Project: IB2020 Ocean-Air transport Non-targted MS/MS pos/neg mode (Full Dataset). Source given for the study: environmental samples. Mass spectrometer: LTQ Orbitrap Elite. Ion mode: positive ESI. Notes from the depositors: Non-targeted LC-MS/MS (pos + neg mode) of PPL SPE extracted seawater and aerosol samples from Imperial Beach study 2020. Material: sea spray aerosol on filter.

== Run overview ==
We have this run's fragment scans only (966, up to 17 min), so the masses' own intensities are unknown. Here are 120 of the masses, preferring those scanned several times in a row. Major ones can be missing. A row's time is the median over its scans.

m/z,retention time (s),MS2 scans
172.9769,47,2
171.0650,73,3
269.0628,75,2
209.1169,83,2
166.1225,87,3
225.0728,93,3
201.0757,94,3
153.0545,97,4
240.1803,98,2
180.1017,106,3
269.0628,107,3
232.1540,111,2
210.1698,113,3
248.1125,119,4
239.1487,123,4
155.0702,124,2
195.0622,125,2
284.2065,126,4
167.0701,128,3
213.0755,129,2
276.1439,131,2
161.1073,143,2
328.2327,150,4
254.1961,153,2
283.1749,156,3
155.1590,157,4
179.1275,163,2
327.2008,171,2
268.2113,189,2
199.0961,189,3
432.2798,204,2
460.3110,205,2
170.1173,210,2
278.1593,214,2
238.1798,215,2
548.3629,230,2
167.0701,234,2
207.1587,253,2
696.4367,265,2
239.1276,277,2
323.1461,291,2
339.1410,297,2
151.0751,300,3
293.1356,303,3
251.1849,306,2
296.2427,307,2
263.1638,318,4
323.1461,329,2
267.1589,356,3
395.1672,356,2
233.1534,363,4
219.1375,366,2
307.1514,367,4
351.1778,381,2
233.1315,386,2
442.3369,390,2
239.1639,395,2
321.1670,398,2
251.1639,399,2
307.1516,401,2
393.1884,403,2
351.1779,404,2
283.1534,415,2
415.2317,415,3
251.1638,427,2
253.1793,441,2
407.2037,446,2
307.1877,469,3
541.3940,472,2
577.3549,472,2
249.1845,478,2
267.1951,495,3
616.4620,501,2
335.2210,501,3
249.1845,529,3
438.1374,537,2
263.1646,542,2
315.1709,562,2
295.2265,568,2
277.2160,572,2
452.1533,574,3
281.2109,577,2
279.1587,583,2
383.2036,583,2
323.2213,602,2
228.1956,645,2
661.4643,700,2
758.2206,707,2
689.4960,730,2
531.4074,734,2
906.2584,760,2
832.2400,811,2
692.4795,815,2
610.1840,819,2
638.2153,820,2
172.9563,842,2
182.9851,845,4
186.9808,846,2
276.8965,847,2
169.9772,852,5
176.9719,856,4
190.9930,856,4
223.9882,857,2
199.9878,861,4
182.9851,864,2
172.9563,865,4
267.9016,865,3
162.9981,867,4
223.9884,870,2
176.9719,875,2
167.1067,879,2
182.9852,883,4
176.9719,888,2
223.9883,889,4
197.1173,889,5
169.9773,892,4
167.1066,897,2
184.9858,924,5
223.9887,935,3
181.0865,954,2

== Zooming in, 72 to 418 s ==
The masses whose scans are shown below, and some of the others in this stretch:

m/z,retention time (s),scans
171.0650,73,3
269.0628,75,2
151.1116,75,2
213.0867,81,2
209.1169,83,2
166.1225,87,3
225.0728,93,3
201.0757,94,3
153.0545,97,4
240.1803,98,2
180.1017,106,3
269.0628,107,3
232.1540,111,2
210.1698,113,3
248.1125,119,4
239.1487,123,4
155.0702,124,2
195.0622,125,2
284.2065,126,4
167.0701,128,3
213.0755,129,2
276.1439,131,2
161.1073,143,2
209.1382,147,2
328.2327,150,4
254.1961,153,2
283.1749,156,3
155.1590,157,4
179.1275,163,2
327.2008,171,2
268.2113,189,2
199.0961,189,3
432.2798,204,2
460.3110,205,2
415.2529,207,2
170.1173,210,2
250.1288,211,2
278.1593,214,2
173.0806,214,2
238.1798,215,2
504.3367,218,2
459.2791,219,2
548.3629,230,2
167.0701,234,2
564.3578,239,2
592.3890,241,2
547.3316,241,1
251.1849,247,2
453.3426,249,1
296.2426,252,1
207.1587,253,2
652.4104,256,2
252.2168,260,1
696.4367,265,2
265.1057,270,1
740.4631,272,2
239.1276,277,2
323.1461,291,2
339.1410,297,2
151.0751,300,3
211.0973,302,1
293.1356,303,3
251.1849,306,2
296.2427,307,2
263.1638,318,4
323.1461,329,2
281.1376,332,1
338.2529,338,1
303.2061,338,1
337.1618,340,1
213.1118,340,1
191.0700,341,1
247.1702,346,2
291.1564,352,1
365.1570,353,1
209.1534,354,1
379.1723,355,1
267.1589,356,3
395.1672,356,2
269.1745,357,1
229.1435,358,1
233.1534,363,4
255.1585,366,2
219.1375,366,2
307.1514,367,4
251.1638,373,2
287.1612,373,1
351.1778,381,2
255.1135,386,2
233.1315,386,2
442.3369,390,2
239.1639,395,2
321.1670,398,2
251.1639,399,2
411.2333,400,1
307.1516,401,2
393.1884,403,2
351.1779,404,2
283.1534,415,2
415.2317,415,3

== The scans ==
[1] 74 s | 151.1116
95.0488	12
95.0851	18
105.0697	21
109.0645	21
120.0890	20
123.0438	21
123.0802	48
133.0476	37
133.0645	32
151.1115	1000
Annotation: The ion is C10H15O+.
Assigned peaks: 95.0488 = C6H7O+ (C4H8 lost); 95.0851 = C7H11+ (C3H4O lost); 105.0697 = C8H9+ (C2H6O lost); 109.0645 = C7H9O+ (C3H6 lost); 123.0802 = C8H11O+ (C2H4 lost); 151.1115 = C10H15O+ precursor

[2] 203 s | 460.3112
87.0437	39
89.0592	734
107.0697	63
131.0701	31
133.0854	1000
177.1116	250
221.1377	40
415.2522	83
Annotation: [M+NH4]+ of C20H42O10; best candidate, uncertain: PEG-10EO, CCOCCOCCOCCOCCOCCOCCOCCOCCOCCO. Class: Organooxygen compounds.
Chance of each structure for C20H42O10 [M+NH4]+: PEG-10EO, CCOCCOCCOCCOCCOCCOCCOCCOCCOCCO: 54%; something else: 46%
Assigned peaks: 89.0592 = C4H9O2+; 107.0697 = C4H11O3+; 133.0854 = C6H13O3+; 177.1116 = C8H17O4+; 415.2522 = C18H39O10+ (C2H7N lost)

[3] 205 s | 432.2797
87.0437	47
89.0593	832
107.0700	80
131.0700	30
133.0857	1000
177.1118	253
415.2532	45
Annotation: Likely Nonaethylene glycol, OCCOCCOCCOCCOCCOCCOCCOCCOCCO (C18H38O10, [M+NH4]+). Class: Organooxygen compounds.
Chance of each structure for C18H38O10 [M+NH4]+: Nonaethylene glycol, OCCOCCOCCOCCOCCOCCOCCOCCOCCO: 88%; something else: 12%
Assigned peaks: 87.0437 = C4H7O2+; 89.0593 = C4H9O2+; 107.0700 = C4H11O3+; 133.0857 = C6H13O3+; 177.1118 = C8H17O4+; 415.2532 = C18H39O10+ (NH3 lost)

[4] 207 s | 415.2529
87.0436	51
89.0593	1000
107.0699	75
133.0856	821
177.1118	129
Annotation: Comes out with scan 3, and the two masses fit one molecule, C18H38O10, as [M+NH4]+ there and [M+H]+ here. [M+H]+ of C18H38O10; best candidate, uncertain: Nonaethylene glycol, OCCOCCOCCOCCOCCOCCOCCOCCOCCO. Class: Organooxygen compounds.
Chance of each structure for C18H38O10 [M+H]+: Nonaethylene glycol, OCCOCCOCCOCCOCCOCCOCCOCCOCCO: 59%; something else: 41%
Assigned peaks: 87.0436 = C4H7O2+; 89.0593 = C4H9O2+; 107.0699 = C4H11O3+; 133.0856 = C6H13O3+; 177.1118 = C8H17O4+

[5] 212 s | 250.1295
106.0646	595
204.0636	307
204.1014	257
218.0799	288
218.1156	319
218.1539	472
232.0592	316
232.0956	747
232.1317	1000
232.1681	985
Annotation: By mass alone: 106.0646 C7H8N+. No confident formula. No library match.

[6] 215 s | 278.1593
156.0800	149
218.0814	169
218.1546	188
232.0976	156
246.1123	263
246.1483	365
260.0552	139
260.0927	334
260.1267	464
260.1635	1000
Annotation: No confident formula. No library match.

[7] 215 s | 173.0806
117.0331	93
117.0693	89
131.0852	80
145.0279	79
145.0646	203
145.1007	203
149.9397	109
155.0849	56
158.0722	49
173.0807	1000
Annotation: Ion formula probably C8H13O4+. This ion alone may not settle the call.

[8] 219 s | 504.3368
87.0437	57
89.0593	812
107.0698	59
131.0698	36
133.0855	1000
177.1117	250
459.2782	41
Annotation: [M+NH4]+ of C22H46O11; best candidate, uncertain: CCOCCOCCOCCOCCOCCOCCOCCOCCOCCOCCO. Class: Organooxygen compounds.
Chance of each structure for C22H46O11 [M+NH4]+: CCOCCOCCOCCOCCOCCOCCOCCOCCOCCOCCO: 64%; OCCOCCOCCOCCOCCCCOCCOCCOCCOCCOCCO: 3%; something else: 33%
Assigned peaks: 87.0437 = C4H7O2+; 89.0593 = C4H9O2+; 107.0698 = C4H11O3+; 133.0855 = C6H13O3+; 177.1117 = C8H17O4+; 459.2782 = C20H43O11+ (C2H7N lost)

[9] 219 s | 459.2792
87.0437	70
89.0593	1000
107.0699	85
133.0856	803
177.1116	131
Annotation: Likely decaethylene glycol, OCCOCCOCCOCCOCCOCCOCCOCCOCCOCCO (C20H42O11, [M+H]+). Class: Organooxygen compounds.
Chance of each structure for C20H42O11 [M+H]+: decaethylene glycol, OCCOCCOCCOCCOCCOCCOCCOCCOCCOCCO: 72%; something else: 28%
Assigned peaks: 87.0437 = C4H7O2+; 89.0593 = C4H9O2+; 107.0699 = C4H11O3+; 133.0856 = C6H13O3+; 177.1116 = C8H17O4+

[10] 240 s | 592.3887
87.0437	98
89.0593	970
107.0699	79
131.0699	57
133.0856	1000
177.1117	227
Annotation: Likely formula C26H54O13 ([M+NH4]+, ion C26H58NO13+). Class: Organooxygen compounds.
Chance of each structure for C26H54O13 [M+NH4]+: CCOCCOCCOCCOCCOCCOCCOCCOCCOCCOCCOCCOCCO: 43%; OCCOCCOCCOCCOCCOCCCCOCCOCCOCCOCCOCCOCCO: 5%; something else: 52%
Assigned peaks: 87.0437 = C4H7O2+; 89.0593 = C4H9O2+; 107.0699 = C4H11O3+; 131.0699 = C6H11O3+; 133.0856 = C6H13O3+; 177.1117 = C8H17O4+

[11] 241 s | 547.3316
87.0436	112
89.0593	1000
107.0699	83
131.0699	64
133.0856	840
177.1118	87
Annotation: Likely dodecaethylene glycol, OCCOCCOCCOCCOCCOCCOCCOCCOCCOCCOCCOCCO (C24H50O13, [M+H]+). Class: Organooxygen compounds.
Chance of each structure for C24H50O13 [M+H]+: dodecaethylene glycol, OCCOCCOCCOCCOCCOCCOCCOCCOCCOCCOCCOCCO: 84%; something else: 16%
Assigned peaks: 87.0436 = C4H7O2+; 89.0593 = C4H9O2+; 107.0699 = C4H11O3+; 131.0699 = C6H11O3+; 133.0856 = C6H13O3+; 177.1118 = C8H17O4+

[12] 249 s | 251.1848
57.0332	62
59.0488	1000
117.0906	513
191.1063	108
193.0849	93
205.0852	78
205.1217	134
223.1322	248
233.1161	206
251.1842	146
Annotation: Tentatively Tetrapropylene glycol, CC(O)COC(C)COC(C)COC(C)CO or a related isomer (C12H26O5, [M+H]+). Class: Organooxygen compounds.
Chance of each structure for C12H26O5 [M+H]+: Tetrapropylene glycol, CC(O)COC(C)COC(C)COC(C)CO: 26%; CC(O)COCC(C)OC(C)COCC(C)O: 11%; something else: 63%
Assigned peaks: 57.0332 = C3H5O+; 59.0488 = C3H7O+ (C9H20O4 lost); 117.0906 = C6H13O2+ (C6H14O3 lost); 251.1842 = C12H27O5+ precursor

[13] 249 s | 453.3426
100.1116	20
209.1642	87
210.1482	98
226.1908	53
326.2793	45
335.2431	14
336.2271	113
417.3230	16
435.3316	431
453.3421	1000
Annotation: [M+H]+ of C24H44N4O4; best candidate, uncertain: O=C1CCCCC(=O)NCCCCCCNC(=O)CCCCC(=O)NCCCCCCN1. Class: Lactams.
Chance of each structure for C24H44N4O4 [M+H]+: O=C1CCCCC(=O)NCCCCCCNC(=O)CCCCC(=O)NCCCCCCN1: 64%; O=C1CCCCCNC(=O)CCCCCNC(=O)CCCCCNC(=O)CCCCCN1: 8%; something else: 28%
Assigned peaks: 100.1116 = C6H14N+; 209.1642 = C12H21N2O+; 210.1482 = C12H20NO2+; 226.1908 = C12H24N3O+; 326.2793 = C18H36N3O2+ (C6H9NO2 lost); 336.2271 = C18H30N3O3+ (C6H15NO lost); 435.3316 = C24H43N4O3+ (H2O lost); 453.3421 = C24H45N4O4+ precursor

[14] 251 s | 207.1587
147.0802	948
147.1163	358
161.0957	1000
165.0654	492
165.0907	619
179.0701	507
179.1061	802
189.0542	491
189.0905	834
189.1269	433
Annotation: The ion is C10H23O4+. This scan alone may not settle the call.

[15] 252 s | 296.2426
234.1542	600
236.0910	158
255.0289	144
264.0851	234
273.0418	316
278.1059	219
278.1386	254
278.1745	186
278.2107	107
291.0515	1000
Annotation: No confident formula. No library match.

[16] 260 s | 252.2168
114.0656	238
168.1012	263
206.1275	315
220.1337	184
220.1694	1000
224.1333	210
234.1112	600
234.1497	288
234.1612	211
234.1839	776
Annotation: Ion formula probably C12H30NO4+. This scan alone may not settle the call.

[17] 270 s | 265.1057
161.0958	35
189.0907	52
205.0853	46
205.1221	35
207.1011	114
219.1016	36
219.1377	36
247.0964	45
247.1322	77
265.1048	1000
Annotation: Neutral losses: C2H4O2 to 205.0853. No confident formula. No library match.

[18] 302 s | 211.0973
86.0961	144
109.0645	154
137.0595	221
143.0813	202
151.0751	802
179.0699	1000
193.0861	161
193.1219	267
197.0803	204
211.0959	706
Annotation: Neutral losses: H2O to 193.0861, CH4O to 179.0699, C2H4O2 to 151.0751. By mass alone: 151.0751 C9H11O2+, 137.0595 C8H9O2+, 109.0645 C7H9O+. No confident formula. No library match.

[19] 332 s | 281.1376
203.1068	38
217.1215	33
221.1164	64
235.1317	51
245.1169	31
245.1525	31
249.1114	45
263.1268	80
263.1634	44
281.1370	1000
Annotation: Likely formula C15H20O5 ([M+H]+, ion C15H21O5+).
Assigned peaks: 203.1068 = C13H15O2+ (C2H6O3 lost); 217.1215 = C14H17O2+ (CH2O2 + H2O lost); 221.1164 = C13H17O3+ (C2H4O2 lost); 235.1317 = C14H19O3+ (CH2O2 lost); 245.1169 = C15H17O3+ (2 H2O lost); 249.1114 = C14H17O4+ (CH4O lost); 263.1268 = C15H19O4+ (H2O lost); 281.1370 = C15H21O5+ precursor

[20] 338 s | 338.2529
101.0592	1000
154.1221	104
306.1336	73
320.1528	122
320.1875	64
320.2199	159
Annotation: Ion formula probably C16H36NO6+.
Assigned peaks: 101.0592 = C5H9O2+; 154.1221 = C9H16NO+

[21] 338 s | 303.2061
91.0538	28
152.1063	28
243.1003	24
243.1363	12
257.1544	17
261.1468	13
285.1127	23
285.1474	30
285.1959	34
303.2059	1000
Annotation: Ion formula probably C18H27N2O2+.

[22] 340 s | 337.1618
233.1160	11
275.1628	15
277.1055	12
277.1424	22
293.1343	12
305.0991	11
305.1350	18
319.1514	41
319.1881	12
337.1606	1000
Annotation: Ion formula probably C16H26NaO6+. This scan alone may not settle the call.
Assigned peaks: 233.1160 = C14H17O3+; 277.1424 = C16H21O4+; 293.1343 = C14H22NaO5+ (C2H4O lost); 305.1350 = C15H22NaO5+ (CH4O lost); 319.1514 = C16H24NaO5+ (H2O lost); 337.1606 = C16H26NaO6+ precursor

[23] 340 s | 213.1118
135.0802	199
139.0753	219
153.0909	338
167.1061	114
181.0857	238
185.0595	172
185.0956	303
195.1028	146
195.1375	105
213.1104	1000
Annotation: Likely formula C11H16O4 ([M+H]+, ion C11H17O4+).
Assigned peaks: 135.0802 = C9H11O+ (C2H6O3 lost); 139.0753 = C8H11O2+ (C3H6O2 lost); 153.0909 = C9H13O2+ (C2H4O2 lost); 167.1061 = C10H15O2+ (CH2O2 lost); 181.0857 = C10H13O3+ (CH4O lost); 213.1104 = C11H17O4+ precursor

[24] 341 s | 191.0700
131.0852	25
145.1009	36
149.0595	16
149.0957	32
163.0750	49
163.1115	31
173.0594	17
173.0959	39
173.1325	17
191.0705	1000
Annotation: Ion formula probably C11H11O3+.
Assigned peaks: 149.0595 = C9H9O2+ (C2H2O lost); 163.0750 = C10H11O2+ (CO lost); 173.0594 = C11H9O2+ (H2O lost); 191.0705 = C11H11O3+ precursor

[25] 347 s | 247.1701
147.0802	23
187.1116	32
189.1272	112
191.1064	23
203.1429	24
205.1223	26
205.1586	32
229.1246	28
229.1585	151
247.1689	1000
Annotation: Likely formula C16H22O2 ([M+H]+, ion C16H23O2+).
Chance of each structure for C16H22O2 [M+H]+: CC(=O)C=C(C)C=CC1C(C)=CC(=O)CC1(C)C: 6%; 10-butyl-2-methyltricyclo[6.3.0.01,5]undec-10-ene-3,7-dione, CCCCC1=CC23C(CC(=O)C2C)CC(=O)C3C1: 5%; something else: 89%
Assigned peaks: 147.0802 = C10H11O+ (C6H12O lost); 187.1116 = C13H15O+ (C3H8O lost); 189.1272 = C13H17O+ (C3H6O lost); 191.1064 = C12H15O2+ (C4H8 lost); 203.1429 = C14H19O+ (C2H4O lost); 205.1223 = C13H17O2+ (C3H6 lost); 205.1586 = C14H21O+ (C2H2O lost); 229.1585 = C16H21O+ (H2O lost); 247.1689 = C16H23O2+ precursor

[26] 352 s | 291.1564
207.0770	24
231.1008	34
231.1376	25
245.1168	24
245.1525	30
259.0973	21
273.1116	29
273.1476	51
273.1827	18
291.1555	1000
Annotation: Ion formula probably C15H24NaO4+.

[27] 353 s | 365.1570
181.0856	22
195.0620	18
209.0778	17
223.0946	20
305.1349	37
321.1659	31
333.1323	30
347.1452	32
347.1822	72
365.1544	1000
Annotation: Likely formula C17H26O7 ([M+Na]+, ion C17H26NaO7+).
Assigned peaks: 181.0856 = C10H13O3+ (C7H13NaO4 lost); 195.0620 = C8H12NaO4+ (C9H14O3 lost); 209.0778 = C9H14NaO4+ (C8H12O3 lost); 305.1349 = C15H22NaO5+ (C2H4O2 lost); 321.1659 = C16H26NaO5+ (CO2 lost); 347.1452 = C17H24NaO6+ (H2O lost); 365.1544 = C17H26NaO7+ precursor

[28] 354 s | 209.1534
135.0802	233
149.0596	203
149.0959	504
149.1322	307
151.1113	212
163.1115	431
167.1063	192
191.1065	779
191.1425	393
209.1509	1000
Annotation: Likely formula C13H20O2 ([M+H]+, ion C13H21O2+).
Chance of each structure for C13H20O2 [M+H]+: CC(=O)C=CC12OC1(C)CCCC2(C)C: 7%; CC1=CC(=O)CC(C)(C)C1=CCC(C)O: 4%; something else: 89%
Assigned peaks: 135.0802 = C9H11O+ (C4H10O lost); 149.0959 = C10H13O+ (C3H8O lost); 149.1322 = C11H17+ (C2H4O2 lost); 151.1113 = C10H15O+ (C3H6O lost); 163.1115 = C11H15O+ (C2H6O lost); 167.1063 = C10H15O2+ (C3H6 lost); 191.1425 = C13H19O+ (H2O lost); 209.1509 = C13H21O2+ precursor

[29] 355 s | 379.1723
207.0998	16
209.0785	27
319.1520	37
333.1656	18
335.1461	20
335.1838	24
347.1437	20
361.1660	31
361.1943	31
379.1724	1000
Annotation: Ion formula probably C18H28NaO7+.

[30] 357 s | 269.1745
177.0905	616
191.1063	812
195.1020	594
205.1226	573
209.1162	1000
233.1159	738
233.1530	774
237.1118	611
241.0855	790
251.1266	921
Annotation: Likely formula C15H24O4 ([M+H]+, ion C15H25O4+).
Assigned peaks: 191.1063 = C12H15O2+; 195.1020 = C11H15O3+ (C4H10O lost); 205.1226 = C13H17O2+; 209.1162 = C12H17O3+ (C3H8O lost); 233.1530 = C15H21O2+ (2 H2O lost)

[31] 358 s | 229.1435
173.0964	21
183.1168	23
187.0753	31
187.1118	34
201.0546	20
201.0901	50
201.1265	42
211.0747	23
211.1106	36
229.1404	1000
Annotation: No confident formula. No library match.

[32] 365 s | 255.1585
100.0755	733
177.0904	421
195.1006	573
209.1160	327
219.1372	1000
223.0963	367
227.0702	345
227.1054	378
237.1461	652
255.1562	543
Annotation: Likely formula C14H22O4 ([M+H]+, ion C14H23O4+).
Assigned peaks: 177.0904 = C11H13O2+; 195.1006 = C11H15O3+ (C3H8O lost); 209.1160 = C12H17O3+ (C2H6O lost); 219.1372 = C14H19O2+ (2 H2O lost); 255.1562 = C14H23O4+ precursor

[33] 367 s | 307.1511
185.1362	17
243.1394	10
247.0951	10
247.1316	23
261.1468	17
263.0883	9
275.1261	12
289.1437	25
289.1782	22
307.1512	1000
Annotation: Ion formula probably C15H24NaO5+. This scan alone may not settle the call.

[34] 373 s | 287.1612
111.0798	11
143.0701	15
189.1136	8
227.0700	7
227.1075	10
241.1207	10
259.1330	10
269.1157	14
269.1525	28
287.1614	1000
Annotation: By mass alone: 143.0701 C7H11O3+, 111.0798 C7H11O+. No confident formula. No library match.

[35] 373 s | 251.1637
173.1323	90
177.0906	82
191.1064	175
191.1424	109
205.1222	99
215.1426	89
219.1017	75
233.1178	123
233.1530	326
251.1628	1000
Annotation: Likely formula C15H22O3 ([M+H]+, ion C15H23O3+).
Assigned peaks: 173.1323 = C13H17+ (C2H6O3 lost); 177.0906 = C11H13O2+ (C4H10O lost); 191.1064 = C12H15O2+ (C3H8O lost); 191.1424 = C13H19O+ (C2H4O2 lost); 205.1222 = C13H17O2+ (C2H6O lost); 215.1426 = C15H19O+ (2 H2O lost); 233.1530 = C15H21O2+ (H2O lost); 251.1628 = C15H23O3+ precursor

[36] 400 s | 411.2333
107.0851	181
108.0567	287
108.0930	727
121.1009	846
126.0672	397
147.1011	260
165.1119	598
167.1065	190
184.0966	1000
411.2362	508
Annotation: By mass alone: 167.1065 C10H15O2+, 165.1119 C7H17O4+, 147.1011 C7H15O3+, 121.1009 C9H13+, 107.0851 C8H11+. Formula candidates: C17H35N2O9+ 0.25. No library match.

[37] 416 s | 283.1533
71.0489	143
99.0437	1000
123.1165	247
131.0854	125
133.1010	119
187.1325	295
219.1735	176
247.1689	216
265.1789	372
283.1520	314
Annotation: Likely formula C15H22O5 ([M+H]+, ion C15H23O5+).
Chance of each structure for C15H22O5 [M+H]+: artemisinin, CC1CCC2C(C)C(=O)OC3OC4(C)CCC1C32OO4: 46%; CC1CCC2C(C)C(=O)OC23C2OOC(C)(CCC13)O2: 11%; CC1CCC2CC(=O)OC3(C)OC4(C)CCC1C23OO4: 9%; CC(C=CC1(O)C2(C)COC1(C)CC(O)C2)=CC(=O)O: 8%; CC1CCC2C(C)C(=O)OC3OC4(C)OC32C1CC4O: 4%; something else: 22%
Assigned peaks: 71.0489 = C4H7O+; 99.0437 = C5H7O2+ (C10H16O3 lost); 123.1165 = C9H15+ (C6H8O5 lost); 131.0854 = C10H11+ (C5H12O5 lost); 133.1010 = C10H13+ (C5H10O5 lost); 187.1325 = C10H19O3+ (C5H4O2 lost); 283.1520 = C15H23O5+ precursor

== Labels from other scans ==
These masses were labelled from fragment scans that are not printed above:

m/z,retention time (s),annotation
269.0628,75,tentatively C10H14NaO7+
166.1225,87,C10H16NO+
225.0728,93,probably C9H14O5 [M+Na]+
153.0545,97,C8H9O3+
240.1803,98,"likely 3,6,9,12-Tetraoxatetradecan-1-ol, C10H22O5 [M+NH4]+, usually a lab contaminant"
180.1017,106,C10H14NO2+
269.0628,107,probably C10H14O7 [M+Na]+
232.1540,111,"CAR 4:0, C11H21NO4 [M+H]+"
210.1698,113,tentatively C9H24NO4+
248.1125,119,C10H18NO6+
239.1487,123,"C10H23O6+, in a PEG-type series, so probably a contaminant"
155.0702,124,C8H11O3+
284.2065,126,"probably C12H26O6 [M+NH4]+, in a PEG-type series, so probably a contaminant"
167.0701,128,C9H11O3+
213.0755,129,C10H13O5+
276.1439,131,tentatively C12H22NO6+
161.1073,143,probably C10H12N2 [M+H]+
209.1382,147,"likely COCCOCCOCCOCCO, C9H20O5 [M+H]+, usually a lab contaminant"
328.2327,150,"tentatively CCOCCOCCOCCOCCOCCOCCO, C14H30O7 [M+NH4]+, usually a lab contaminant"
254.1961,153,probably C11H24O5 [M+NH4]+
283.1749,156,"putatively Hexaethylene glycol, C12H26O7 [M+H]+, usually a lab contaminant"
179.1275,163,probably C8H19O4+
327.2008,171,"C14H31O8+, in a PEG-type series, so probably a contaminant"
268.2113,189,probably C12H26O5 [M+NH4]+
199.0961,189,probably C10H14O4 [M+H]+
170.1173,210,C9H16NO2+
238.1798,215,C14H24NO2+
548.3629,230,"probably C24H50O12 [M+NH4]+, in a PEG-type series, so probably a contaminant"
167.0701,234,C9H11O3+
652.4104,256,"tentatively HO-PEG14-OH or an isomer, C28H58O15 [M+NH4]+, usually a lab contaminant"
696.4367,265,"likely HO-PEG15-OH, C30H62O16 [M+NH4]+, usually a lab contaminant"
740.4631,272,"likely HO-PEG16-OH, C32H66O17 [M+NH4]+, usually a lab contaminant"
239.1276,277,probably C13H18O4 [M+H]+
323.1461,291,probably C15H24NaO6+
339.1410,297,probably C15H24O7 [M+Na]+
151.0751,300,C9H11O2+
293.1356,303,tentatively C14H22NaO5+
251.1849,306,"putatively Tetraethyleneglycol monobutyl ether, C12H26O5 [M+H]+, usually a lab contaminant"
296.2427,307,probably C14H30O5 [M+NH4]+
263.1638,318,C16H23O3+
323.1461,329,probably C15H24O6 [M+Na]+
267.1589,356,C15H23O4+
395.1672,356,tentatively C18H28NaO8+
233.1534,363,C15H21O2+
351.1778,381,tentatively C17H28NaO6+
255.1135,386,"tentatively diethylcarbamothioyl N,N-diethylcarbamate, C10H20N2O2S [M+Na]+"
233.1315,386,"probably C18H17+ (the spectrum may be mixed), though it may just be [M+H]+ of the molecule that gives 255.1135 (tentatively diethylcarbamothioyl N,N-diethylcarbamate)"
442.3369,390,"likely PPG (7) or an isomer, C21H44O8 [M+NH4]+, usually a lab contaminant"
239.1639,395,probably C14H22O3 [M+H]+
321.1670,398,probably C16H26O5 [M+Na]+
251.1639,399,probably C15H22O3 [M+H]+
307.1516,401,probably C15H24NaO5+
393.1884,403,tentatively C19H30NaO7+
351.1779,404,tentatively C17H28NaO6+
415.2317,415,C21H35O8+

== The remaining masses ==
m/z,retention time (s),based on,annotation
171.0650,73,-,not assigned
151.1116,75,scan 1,C10H15O+
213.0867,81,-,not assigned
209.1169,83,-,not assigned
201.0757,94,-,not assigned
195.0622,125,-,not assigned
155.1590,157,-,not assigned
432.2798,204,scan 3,"likely Nonaethylene glycol, C18H38O10 [M+NH4]+, usually a lab contaminant"
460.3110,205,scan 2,"tentatively PEG-10EO, C20H42O10 [M+NH4]+, usually a lab contaminant"
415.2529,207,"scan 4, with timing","probably [M+H]+ of the molecule that gives 432.2798 (likely Nonaethylene glycol), usually a lab contaminant"
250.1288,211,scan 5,not assigned
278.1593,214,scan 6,not assigned
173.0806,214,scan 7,tentatively C8H13O4+
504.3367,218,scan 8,"tentatively CCOCCOCCOCCOCCOCCOCCOCCOCCOCCOCCO, C22H46O11 [M+NH4]+, usually a lab contaminant"
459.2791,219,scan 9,"likely decaethylene glycol, C20H42O11 [M+H]+, usually a lab contaminant"
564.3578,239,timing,"probably [M+NH4]+ of the molecule that gives 547.3316 (likely dodecaethylene glycol), usually a lab contaminant"
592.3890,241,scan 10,"probably C26H54O13 [M+NH4]+, in a PEG-type series, so probably a contaminant"
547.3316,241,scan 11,"likely dodecaethylene glycol, C24H50O13 [M+H]+, usually a lab contaminant"
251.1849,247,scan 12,"tentatively Tetrapropylene glycol or an isomer, C12H26O5 [M+H]+, usually a lab contaminant"
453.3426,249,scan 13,"tentatively O=C1CCCCC(=O)NCCCCCCNC(=O)CCCCC(=O)NCCCCCCN1, C24H44N4O4 [M+H]+, usually a lab contaminant"
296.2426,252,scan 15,not assigned
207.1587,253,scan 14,probably C10H23O4+
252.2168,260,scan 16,tentatively C12H30NO4+
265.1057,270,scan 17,not assigned
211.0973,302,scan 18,not assigned
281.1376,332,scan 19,probably C15H20O5 [M+H]+
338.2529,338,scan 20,tentatively C16H36NO6+
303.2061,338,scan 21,tentatively C18H27N2O2+
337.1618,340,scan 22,tentatively C16H26NaO6+
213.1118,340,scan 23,probably C11H16O4 [M+H]+
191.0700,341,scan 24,tentatively C11H11O3+
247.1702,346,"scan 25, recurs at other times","probably C16H22O2 [M+H]+ (perhaps background, or a peak's tail)"
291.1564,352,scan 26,tentatively C15H24NaO4+
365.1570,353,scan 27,probably C17H26O7 [M+Na]+
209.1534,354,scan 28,probably C13H20O2 [M+H]+
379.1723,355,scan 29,tentatively C18H28NaO7+
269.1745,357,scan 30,probably C15H24O4 [M+H]+
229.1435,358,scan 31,not assigned
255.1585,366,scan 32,probably C14H22O4 [M+H]+
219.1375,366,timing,probably [M+H-2H2O]+ of the molecule that gives 255.1585 (C14H22O4)
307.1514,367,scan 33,tentatively C15H24NaO5+
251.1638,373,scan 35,probably C15H22O3 [M+H]+
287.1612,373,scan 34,not assigned
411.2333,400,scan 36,not assigned
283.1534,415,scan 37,probably C15H22O5 [M+H]+

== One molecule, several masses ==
- At 204 s, 2 masses probably come from one molecule, likely Nonaethylene glycol (C18H38O10), usually a lab contaminant: 432.2798 [M+NH4]+ and 415.2529 [M+H]+.
- At 241 s, 2 masses probably come from one molecule, likely dodecaethylene glycol (C24H50O13), usually a lab contaminant: 547.3316 [M+H]+ and 564.3578 [M+NH4]+.
- At 366 s, 2 masses probably come from one molecule, C14H22O4: 255.1585 [M+H]+ and 219.1375 [M+H-2H2O]+.